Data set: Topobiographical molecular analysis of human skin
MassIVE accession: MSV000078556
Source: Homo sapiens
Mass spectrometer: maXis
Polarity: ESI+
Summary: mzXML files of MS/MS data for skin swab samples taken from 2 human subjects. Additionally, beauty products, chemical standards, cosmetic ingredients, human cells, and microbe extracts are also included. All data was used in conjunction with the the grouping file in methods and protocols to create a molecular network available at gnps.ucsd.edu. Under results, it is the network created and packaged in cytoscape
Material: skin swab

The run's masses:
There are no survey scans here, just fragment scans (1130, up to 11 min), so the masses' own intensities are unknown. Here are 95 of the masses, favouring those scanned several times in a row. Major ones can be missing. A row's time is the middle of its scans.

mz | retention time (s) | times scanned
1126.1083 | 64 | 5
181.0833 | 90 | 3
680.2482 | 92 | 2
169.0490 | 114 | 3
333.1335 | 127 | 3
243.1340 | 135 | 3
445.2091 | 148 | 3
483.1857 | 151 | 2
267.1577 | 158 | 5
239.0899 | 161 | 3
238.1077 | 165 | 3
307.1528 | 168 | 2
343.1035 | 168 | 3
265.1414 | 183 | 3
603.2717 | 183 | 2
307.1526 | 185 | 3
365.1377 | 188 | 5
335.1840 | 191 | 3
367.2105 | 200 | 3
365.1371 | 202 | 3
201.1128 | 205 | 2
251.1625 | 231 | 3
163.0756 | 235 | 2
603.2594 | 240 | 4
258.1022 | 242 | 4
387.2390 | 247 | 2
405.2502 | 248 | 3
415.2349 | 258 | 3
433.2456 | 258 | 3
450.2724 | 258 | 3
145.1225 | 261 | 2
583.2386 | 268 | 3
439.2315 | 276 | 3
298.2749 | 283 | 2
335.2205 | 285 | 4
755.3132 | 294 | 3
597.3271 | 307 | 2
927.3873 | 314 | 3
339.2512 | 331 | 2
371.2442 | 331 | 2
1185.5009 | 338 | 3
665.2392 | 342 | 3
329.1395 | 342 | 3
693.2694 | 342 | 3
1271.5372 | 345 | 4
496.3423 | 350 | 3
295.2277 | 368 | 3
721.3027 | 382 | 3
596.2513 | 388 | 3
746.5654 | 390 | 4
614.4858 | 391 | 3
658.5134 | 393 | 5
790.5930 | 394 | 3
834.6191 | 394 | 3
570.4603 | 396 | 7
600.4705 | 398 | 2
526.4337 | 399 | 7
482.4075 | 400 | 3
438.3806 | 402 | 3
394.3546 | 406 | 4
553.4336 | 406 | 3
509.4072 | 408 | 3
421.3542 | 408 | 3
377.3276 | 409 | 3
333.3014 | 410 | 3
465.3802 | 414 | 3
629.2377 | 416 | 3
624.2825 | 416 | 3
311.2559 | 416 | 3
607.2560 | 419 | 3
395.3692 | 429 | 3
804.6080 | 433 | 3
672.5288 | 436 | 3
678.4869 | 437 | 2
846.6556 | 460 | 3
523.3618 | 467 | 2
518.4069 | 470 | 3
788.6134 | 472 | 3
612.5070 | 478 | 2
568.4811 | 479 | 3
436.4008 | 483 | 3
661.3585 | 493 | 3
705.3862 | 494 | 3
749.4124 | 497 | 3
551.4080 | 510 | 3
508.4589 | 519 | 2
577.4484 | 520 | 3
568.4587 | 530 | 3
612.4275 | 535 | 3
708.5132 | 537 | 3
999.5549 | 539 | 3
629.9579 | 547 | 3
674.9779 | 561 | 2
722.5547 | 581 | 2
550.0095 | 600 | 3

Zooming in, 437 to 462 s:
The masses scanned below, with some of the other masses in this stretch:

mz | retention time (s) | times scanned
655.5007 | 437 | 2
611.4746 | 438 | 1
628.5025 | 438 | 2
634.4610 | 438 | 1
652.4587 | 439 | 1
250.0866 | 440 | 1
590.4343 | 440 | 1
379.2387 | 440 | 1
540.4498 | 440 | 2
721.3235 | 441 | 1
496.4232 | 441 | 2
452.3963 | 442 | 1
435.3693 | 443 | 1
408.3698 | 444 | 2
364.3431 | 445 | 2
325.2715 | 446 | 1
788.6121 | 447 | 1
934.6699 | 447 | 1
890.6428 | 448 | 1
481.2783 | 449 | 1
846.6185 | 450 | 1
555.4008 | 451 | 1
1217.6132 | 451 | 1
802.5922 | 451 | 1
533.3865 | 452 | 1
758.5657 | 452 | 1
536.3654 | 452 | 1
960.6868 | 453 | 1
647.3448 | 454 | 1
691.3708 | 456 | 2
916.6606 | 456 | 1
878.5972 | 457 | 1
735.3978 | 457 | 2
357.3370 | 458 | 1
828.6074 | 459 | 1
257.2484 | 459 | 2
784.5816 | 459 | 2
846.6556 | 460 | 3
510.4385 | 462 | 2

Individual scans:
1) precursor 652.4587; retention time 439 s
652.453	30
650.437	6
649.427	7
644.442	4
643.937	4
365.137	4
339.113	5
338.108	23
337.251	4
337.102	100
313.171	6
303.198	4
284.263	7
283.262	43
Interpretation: Ion formula probably C31H67NNaO11+. This ion alone may not settle the call.

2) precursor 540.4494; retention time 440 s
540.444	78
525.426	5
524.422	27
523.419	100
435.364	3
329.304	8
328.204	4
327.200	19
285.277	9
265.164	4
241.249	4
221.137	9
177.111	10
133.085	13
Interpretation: Tentatively CCCCCCCCCCCCCCOCCOCCOCCOCCOCCOCCOCCO or a related isomer (C28H58O8, [M+NH4]+). (p = 0.65).
Fragment ions: 285.277 C18H37O2+; 327.200 C14H31O8+; 523.419 C28H59O8+ (loss of NH3); 540.444 precursor

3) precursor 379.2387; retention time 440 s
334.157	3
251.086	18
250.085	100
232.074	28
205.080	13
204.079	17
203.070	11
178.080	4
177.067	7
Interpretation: [M+NH4]+ of C24H27NO2; best candidate, uncertain: Octocrylene, CCCCC(CC)COC(=O)C(C#N)=C(c1ccccc1)c1ccccc1. (p = 0.54). Class: Benzene and substituted derivatives.
Chance of each structure for C24H27NO2 [M+NH4]+: 0.54 Octocrylene, CCCCC(CC)COC(=O)C(C#N)=C(c1ccccc1)c1ccccc1; 0.46 something else
Fragment ions: 204.079 C15H10N+; 250.085 C16H12NO2+

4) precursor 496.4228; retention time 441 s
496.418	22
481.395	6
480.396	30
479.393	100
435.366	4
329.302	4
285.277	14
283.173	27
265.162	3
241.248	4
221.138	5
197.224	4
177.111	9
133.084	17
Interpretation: Tentatively 3,6,9,12,15,18-Hexaoxadotriacontan-1-ol, CCCCCCCCCCCCCCOCCOCCOCCOCCOCCOCCO or a related isomer (C26H54O7, [M+NH4]+). (p = 0.66).
Fragment ions: 283.173 C12H27O7+; 479.393 C26H55O7+ (loss of NH3); 496.418 precursor

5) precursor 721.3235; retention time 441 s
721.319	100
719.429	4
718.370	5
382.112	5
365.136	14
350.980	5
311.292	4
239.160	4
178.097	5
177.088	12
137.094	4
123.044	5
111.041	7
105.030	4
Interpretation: C38H50NaO12+; most likely C38H50O12 as [M+Na]+. No structure assigned. This scan alone may not settle the call. (p = 0.72).
Fragment ions: 105.030 C5H6NaO+; 111.041 C4H8NaO2+; 123.044 C7H7O2+; 177.088 C9H14NaO2+; 239.160 C12H24NaO3+; 311.292 C20H39O2+; 721.319 precursor

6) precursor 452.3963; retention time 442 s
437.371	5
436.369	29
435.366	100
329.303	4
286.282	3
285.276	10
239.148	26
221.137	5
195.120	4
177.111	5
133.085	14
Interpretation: Tentatively CCCCCCCCCCCCCCOCCOCCOCCOCCOCCO or a related isomer (C24H50O6, [M+NH4]+). (p = 0.64). Class: Organooxygen compounds.
Fragment ions: 195.120 C8H19O5+; 239.148 C10H23O6+; 435.366 C24H51O6+ (loss of NH3)

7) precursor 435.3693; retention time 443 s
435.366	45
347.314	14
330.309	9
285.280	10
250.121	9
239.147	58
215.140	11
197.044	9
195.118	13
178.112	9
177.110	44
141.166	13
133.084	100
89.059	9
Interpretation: Comes out with scan 6, and together they fit one molecule, C24H50O6, as [M+NH4]+ there and [M+H]+ here. That would make the ion C24H51O6+.
Chance of each structure for C24H50O6 [M+H]+: 0.47 CCCCCCCCCCCCCCOCCOCCOCCOCCOCCO; 0.04 CCCCCCCCOCCOCCOCCOCCOCCOCCCCCC; 0.04 CCCCCCCOCCOCCOCCOCCOCCOCCCCCCC; 0.45 something else
Fragment ions: 239.147 C10H23O6+; 285.280 C18H37O2+; 347.314 C20H43O4+ (loss of C4H8O2); 435.366 precursor

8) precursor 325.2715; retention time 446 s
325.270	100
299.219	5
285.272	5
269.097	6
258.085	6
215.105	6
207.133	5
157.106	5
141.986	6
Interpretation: Ion formula probably C20H37O3+. This scan alone may not settle the call.

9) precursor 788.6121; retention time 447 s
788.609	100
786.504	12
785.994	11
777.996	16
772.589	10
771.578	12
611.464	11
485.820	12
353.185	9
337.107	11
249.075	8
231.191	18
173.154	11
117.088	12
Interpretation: Ion formula probably C40H86NO13+. This ion alone may not settle the call.

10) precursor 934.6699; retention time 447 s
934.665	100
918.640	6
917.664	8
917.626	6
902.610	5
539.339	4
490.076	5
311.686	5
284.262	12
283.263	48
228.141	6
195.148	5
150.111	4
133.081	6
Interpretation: Ion formula probably C50H97NO12P+. This scan alone may not settle the call. (p = 0.72).
Chance of each structure for C50H93O12P [M+NH4]+: 0.09 CCCCCCCC=CCCCCCCCCCCC=CCCCCC(=O)OC(COC(=O)CCCCC=CCCCCCCCCC)COP(=O)(O)OC(CO)C(O)C(O)CO; 0.04 CCCCCCCC=CCCCCCCCCCCC=CCCCCC(=O)OCC(COP(=O)(O)OC(CO)C(O)C(O)CO)OC(=O)CCCCC=CCCCCCCCCC; 0.87 something else
Fragment ions: 150.111 C6H16NO3+; 283.263 C18H35O2+; 918.640 C49H93NO12P+ (loss of CH4); 934.665 precursor

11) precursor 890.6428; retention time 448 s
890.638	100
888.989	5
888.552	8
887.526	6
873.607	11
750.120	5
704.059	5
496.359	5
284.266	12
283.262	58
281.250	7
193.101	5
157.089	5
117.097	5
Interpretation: Ion formula probably C48H93NO11P+. This scan alone may not settle the call. (p = 0.73).
Fragment ions: 193.101 C15H13+; 283.262 C18H35O2+; 496.359 C28H50NO6+; 890.638 precursor

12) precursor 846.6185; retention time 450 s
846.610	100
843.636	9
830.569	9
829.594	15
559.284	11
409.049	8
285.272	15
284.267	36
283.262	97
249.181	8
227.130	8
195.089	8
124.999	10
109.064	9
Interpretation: Ion formula probably C46H89NO10P+. This scan alone may not settle the call. (p = 0.73).
Fragment ions: 109.064 C7H9O+; 124.999 C2H6O4P+; 249.181 C16H25O2+; 283.262 C18H35O2+; 829.594 C46H86O10P+ (loss of NH3); 846.610 precursor

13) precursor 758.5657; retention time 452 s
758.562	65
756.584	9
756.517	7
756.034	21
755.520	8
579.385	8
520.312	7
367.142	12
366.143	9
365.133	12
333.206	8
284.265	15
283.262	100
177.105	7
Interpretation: Tentatively CCCCCCCCCCCCCCCC(=O)OCCOCCOCCOCCOCCOCCOCCOCCOCCOCCOCCO or a related isomer (C38H76O13, [M+NH4]+). This scan alone may not settle the call. (p = 0.62).
Fragment ions: 283.262 C18H35O2+; 333.206 C20H29O4+; 758.562 precursor

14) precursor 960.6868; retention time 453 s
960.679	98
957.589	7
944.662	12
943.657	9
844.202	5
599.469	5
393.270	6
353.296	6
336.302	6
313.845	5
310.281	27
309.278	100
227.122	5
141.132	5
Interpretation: Ion formula probably C52H99NO12P+. This ion alone may not settle the call. (p = 0.54).
Fragment ions: 309.278 C20H37O2+; 943.657 C52H96O12P+ (loss of NH3); 944.662 C51H95NO12P+ (loss of CH4); 960.679 precursor

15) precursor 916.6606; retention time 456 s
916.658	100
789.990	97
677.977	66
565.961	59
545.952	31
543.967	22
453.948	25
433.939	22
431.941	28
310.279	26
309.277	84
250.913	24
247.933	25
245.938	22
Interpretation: Ion formula probably C50H95NO11P+. This ion alone may not settle the call. Much of the strong signal is not assigned to this ion.

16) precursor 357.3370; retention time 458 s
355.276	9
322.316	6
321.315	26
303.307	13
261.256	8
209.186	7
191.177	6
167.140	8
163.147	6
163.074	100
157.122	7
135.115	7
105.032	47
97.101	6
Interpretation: Ion formula probably C22H45O3+. This scan alone may not settle the call.

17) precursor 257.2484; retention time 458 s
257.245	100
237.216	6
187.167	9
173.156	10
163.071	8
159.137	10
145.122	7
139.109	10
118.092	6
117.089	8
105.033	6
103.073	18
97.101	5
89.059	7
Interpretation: Ion formula probably C16H33O2+.

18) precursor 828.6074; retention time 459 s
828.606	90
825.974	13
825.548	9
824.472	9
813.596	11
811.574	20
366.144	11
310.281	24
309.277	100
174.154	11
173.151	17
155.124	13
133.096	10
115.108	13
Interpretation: Tentatively CCCCCCCCC=CCCCCCCCC(=O)OCCOCCOCCOCCOCCOCCOCCOCCOCCOCCOCCOCCO or a related isomer (C42H82O14, [M+NH4]+). This scan alone may not settle the call. (p = 0.50).
Fragment ions: 173.151 C10H21O2+; 309.277 C20H37O2+; 811.574 C42H83O14+ (loss of NH3); 828.606 precursor

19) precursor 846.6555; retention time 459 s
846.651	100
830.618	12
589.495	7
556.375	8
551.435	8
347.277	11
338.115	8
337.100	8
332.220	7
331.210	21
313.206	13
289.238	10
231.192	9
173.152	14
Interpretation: Ion formula probably C43H92NO14+. (p = 0.67). Class: Organooxygen compounds. This scan alone may not settle the call.
Fragment ions: 173.152 C10H21O2+; 231.192 C13H27O3+; 331.210 C17H31O6+; 332.220 C20H30NO3+; 347.277 C19H39O5+; 830.618 C42H88NO14+ (loss of CH4); 846.651 precursor

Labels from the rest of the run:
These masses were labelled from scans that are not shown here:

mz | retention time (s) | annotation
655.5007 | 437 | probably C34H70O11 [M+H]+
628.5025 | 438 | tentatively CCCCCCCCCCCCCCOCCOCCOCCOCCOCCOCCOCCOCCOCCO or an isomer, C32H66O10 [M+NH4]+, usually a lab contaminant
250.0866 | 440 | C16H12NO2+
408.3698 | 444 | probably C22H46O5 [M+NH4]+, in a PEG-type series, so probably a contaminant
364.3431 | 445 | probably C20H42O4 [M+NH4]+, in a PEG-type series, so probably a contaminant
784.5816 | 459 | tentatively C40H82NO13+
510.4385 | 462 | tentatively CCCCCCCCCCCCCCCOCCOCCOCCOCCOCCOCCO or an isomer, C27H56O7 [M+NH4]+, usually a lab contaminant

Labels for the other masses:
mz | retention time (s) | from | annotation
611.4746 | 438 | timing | probably [M+H]+ of the molecule that gives 628.5025 (tentatively CCCCCCCCCCCCCCOCCOCCOCCOCCOCCOCCOCCOCCOCCO or an isomer), usually a lab contaminant
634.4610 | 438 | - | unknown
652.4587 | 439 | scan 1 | tentatively C31H67NNaO11+
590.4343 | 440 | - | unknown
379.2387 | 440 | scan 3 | tentatively Octocrylene, C24H27NO2 [M+NH4]+, usually a lab contaminant
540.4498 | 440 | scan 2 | tentatively CCCCCCCCCCCCCCOCCOCCOCCOCCOCCOCCOCCO or an isomer, C28H58O8 [M+NH4]+, usually a lab contaminant
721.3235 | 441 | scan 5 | probably C38H50O12 [M+Na]+
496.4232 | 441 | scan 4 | tentatively 3,6,9,12,15,18-Hexaoxadotriacontan-1-ol or an isomer, C26H54O7 [M+NH4]+, usually a lab contaminant
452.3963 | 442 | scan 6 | tentatively CCCCCCCCCCCCCCOCCOCCOCCOCCOCCO or an isomer, C24H50O6 [M+NH4]+, usually a lab contaminant
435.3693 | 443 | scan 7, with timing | probably [M+H]+ of the molecule that gives 452.3963 (tentatively CCCCCCCCCCCCCCOCCOCCOCCOCCOCCO or an isomer), usually a lab contaminant
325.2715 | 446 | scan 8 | tentatively C20H37O3+
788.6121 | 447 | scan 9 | tentatively C40H86NO13+
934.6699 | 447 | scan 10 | tentatively C50H97NO12P+
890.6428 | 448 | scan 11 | tentatively C48H93NO11P+
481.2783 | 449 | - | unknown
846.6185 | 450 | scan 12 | tentatively C46H89NO10P+
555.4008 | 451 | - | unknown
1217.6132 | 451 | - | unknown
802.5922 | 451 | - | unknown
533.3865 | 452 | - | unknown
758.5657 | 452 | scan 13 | tentatively CCCCCCCCCCCCCCCC(=O)OCCOCCOCCOCCOCCOCCOCCOCCOCCOCCOCCO or an isomer, C38H76O13 [M+NH4]+, usually a lab contaminant
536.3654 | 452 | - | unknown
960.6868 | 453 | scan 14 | tentatively C52H99NO12P+
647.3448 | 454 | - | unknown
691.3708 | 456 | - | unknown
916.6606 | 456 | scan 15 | tentatively C50H95NO11P+ (the spectrum may be mixed)
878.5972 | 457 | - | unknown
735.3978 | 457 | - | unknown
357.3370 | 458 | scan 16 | tentatively C22H45O3+
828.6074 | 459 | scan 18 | tentatively CCCCCCCCC=CCCCCCCCC(=O)OCCOCCOCCOCCOCCOCCOCCOCCOCCOCCOCCOCCO or an isomer, C42H82O14 [M+NH4]+, usually a lab contaminant
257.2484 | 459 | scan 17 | tentatively C16H33O2+
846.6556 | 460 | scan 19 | tentatively C43H92NO14+

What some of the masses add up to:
- At 438 s, 2 masses probably come from one molecule, tentatively CCCCCCCCCCCCCCOCCOCCOCCOCCOCCOCCOCCOCCOCCO or an isomer (C32H66O10), usually a lab contaminant: 628.5025 [M+NH4]+ and 611.4746 [M+H]+.
- At 442 s, 2 masses probably come from one molecule, tentatively CCCCCCCCCCCCCCOCCOCCOCCOCCOCCO or an isomer (C24H50O6), usually a lab contaminant: 452.3963 [M+NH4]+ and 435.3693 [M+H]+.